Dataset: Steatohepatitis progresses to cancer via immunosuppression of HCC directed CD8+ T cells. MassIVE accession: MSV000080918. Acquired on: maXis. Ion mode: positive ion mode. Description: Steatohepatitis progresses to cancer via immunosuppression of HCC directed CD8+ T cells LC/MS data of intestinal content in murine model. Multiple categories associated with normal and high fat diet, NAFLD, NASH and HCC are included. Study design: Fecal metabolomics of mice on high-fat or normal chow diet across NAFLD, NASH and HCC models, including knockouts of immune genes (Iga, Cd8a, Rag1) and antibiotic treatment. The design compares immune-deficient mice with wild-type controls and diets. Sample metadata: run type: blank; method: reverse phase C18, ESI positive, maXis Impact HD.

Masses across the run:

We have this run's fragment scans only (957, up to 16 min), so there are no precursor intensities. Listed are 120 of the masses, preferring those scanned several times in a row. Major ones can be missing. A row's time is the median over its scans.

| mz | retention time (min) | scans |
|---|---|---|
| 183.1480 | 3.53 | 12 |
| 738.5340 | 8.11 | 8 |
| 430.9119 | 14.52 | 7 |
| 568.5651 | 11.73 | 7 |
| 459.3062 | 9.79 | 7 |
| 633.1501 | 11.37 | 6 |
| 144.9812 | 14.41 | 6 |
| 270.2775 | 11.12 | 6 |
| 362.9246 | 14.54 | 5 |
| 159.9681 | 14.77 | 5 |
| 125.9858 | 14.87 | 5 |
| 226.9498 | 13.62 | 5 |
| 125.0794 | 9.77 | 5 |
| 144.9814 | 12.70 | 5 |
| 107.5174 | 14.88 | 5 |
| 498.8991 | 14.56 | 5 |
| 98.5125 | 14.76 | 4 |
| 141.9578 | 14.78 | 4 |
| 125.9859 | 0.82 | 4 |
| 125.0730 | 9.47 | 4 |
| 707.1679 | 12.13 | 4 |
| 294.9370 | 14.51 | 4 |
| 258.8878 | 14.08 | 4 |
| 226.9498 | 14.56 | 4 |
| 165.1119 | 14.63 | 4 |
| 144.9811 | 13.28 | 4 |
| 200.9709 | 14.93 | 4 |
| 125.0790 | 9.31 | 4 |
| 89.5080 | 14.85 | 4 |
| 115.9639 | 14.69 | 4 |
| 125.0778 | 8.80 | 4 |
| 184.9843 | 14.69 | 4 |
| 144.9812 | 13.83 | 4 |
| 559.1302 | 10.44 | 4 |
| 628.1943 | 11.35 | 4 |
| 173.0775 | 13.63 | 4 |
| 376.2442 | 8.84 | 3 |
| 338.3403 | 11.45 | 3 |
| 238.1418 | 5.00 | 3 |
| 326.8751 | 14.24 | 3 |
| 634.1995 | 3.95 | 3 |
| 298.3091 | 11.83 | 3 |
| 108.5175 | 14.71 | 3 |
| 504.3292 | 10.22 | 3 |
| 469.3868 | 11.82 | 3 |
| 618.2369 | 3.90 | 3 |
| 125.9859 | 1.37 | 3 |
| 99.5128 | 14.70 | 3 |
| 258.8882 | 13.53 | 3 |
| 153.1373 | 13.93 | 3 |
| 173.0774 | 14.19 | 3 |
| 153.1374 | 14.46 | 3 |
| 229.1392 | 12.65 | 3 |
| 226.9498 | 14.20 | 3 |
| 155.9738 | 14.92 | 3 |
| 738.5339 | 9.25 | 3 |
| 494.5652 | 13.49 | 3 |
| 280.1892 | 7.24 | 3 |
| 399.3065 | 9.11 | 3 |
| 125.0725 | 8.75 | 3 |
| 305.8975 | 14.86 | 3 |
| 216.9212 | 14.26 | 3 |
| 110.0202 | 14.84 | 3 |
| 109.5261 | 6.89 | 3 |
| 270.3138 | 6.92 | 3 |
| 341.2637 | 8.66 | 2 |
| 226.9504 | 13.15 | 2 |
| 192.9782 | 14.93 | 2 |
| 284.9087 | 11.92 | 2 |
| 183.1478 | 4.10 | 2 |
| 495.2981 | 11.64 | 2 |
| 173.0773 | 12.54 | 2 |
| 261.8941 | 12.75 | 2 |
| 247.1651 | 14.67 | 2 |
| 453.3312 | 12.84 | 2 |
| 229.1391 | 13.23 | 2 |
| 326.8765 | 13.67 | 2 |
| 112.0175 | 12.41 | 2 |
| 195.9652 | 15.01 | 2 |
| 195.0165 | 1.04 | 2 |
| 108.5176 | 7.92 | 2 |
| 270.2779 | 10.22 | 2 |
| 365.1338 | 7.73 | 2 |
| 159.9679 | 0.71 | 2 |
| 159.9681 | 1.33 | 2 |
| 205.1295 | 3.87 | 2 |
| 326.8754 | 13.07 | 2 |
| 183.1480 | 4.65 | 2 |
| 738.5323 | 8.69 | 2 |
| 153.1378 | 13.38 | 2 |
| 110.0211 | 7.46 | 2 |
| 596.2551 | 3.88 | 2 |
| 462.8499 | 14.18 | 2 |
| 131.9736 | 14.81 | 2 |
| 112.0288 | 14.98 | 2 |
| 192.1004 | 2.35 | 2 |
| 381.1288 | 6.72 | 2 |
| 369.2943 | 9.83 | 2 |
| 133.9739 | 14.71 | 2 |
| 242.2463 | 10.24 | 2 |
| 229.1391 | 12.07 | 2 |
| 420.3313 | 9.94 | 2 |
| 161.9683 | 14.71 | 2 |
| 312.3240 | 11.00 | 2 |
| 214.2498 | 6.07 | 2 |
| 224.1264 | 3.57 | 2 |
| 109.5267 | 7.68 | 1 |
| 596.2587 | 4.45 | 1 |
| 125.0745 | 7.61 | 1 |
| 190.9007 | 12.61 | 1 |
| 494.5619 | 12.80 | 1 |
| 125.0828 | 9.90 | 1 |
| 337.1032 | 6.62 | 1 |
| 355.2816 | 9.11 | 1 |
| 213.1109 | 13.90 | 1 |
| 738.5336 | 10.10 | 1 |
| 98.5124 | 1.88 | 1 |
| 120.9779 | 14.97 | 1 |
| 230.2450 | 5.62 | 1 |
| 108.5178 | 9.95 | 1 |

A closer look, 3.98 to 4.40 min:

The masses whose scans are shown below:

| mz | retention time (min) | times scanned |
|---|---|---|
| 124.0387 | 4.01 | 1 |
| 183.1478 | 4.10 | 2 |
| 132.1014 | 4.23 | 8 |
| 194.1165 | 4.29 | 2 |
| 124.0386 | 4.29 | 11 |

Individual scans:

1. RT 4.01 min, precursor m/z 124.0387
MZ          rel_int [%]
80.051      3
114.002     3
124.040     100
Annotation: [M+H]+ of C6H5NO2, probably nicotinic acid, O=C(O)c1cccnc1. A better scan would help confirm this.
Assigned peaks: 80.051: C5H6N+ (loss of CO2) | 124.040: C6H6NO2+ precursor
Structure candidates for C6H5NO2 [M+H]+, most likely first: nicotinic acid, O=C(O)c1cccnc1: 0.74 | Isonicotinic acid, O=C(O)c1ccncc1: 0.07 | not listed: 0.19

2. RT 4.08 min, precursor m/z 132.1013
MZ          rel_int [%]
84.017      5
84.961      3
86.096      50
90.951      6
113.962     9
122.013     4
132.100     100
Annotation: Tentatively Leucine, CC(C)CC(N)C(=O)O or a related isomer (C6H13NO2, [M+H]+).
Assigned peaks: 86.096: C5H12N+ (loss of CH2O2) | 132.100: C6H14NO2+ precursor

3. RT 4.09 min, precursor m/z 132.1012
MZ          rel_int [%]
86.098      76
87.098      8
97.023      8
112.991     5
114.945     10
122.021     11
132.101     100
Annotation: Tentatively Leucine, CC(C)CC(N)C(=O)O or a related isomer (C6H13NO2, [M+H]+). Class: Carboxylic acids and derivatives. A better scan would help confirm this.
Assigned peaks: 86.098: C5H12N+ (loss of CH2O2) | 132.101: C6H14NO2+ precursor

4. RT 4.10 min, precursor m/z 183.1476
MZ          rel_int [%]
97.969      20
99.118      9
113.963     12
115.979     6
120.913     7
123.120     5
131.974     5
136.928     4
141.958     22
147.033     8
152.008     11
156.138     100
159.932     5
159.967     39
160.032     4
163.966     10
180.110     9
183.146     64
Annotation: Losses from the precursor: HCN to 156.138. Small ions: 99.118 C7H15+.

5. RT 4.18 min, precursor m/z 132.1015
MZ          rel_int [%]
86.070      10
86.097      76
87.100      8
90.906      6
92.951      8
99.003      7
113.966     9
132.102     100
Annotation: Tentatively Leucine, CC(C)CC(N)C(=O)O or a related isomer (C6H13NO2, [M+H]+). Class: Carboxylic acids and derivatives. A better scan would help confirm this.
Assigned peaks: 86.097: C5H12N+ (loss of CH2O2) | 132.102: C6H14NO2+ precursor

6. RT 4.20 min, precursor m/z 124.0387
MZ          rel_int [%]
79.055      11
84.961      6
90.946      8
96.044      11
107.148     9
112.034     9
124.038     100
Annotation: Tentative composition C6H6NO2+.

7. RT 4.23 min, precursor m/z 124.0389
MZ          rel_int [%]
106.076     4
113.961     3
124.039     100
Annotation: Composition C6H6NO2+; not identified further. A better scan would help confirm this.

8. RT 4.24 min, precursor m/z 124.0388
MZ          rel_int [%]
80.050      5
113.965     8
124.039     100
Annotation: Composition C6H6NO2+; not identified further.

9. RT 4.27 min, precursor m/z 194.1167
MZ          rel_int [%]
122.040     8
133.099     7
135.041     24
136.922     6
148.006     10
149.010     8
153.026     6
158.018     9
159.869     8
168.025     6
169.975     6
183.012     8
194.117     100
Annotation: Tentative composition C11H16NO2+. A better scan would help confirm this.

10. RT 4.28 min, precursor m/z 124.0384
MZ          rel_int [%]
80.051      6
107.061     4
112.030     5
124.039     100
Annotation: Tentative composition C6H6NO2+.

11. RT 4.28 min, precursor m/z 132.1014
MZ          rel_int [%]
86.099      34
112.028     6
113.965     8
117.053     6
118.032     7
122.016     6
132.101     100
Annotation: Composition C6H14NO2+; not identified further. A better scan would help confirm this.

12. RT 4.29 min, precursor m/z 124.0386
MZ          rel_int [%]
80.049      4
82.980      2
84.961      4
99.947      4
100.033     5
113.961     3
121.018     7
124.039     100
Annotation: Composition C6H6NO2+; not identified further. A better scan would help confirm this.

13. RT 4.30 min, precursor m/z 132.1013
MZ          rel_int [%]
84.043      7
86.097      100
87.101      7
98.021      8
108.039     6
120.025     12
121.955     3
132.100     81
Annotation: Formula candidates: C6H14NO2+ 0.60. If right, neutral C6H13NO2, [M+H]+. If C6H14NO2+: fragments: 86.097 C5H12N+, 84.043 C4H6NO+.

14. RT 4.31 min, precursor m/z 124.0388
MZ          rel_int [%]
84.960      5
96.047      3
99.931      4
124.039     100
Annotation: Tentative composition C6H6NO2+.

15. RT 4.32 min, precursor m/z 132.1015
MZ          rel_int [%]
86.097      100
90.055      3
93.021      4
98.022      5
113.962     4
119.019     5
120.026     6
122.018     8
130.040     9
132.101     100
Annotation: Tentatively Leucine, CC(C)CC(N)C(=O)O or a related isomer (C6H13NO2, [M+H]+). Class: Carboxylic acids and derivatives. A better scan would help confirm this.
Assigned peaks: 86.097: C5H12N+ (loss of CH2O2) | 132.101: C6H14NO2+ precursor

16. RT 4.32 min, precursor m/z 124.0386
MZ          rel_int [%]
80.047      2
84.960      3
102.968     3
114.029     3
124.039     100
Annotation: Tentative composition C6H6NO2+.

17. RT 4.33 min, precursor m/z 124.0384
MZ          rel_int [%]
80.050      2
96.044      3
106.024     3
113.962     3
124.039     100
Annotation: Composition C6H6NO2+; not identified further. A better scan would help confirm this.

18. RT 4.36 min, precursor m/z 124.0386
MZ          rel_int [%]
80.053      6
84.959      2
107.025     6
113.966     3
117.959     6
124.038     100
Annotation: Tentative composition C6H6NO2+.

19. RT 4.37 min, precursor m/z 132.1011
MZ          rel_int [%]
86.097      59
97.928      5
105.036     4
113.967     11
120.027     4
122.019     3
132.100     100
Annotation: Ion C6H14NO2+, likely [M+H]+ of C6H13NO2; structure open. Class: Carboxylic acids and derivatives.
Assigned peaks: 86.097: C5H12N+ (loss of CH2O2) | 132.100: C6H14NO2+ precursor
Structure candidates for C6H13NO2 [M+H]+, most likely first: Isoleucine, CCC(C)C(N)C(=O)O: 0.16 | Leucine, CC(C)CC(N)C(=O)O: 0.05 | not listed: 0.79

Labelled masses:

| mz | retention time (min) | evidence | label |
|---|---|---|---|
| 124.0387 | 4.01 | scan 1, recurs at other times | likely nicotinic acid, C6H5NO2 [M+H]+ (perhaps background, or a peak's tail) |
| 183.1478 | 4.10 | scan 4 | no label |
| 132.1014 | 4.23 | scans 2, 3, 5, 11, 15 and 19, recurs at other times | tentatively Leucine or an isomer, C6H13NO2 [M+H]+ (perhaps background, or a peak's tail) |
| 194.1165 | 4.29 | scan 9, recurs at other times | tentatively C11H16NO2+ (perhaps background, or a peak's tail) |
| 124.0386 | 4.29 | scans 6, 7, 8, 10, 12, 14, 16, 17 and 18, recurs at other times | tentatively C6H6NO2+ (perhaps background, or a peak's tail) |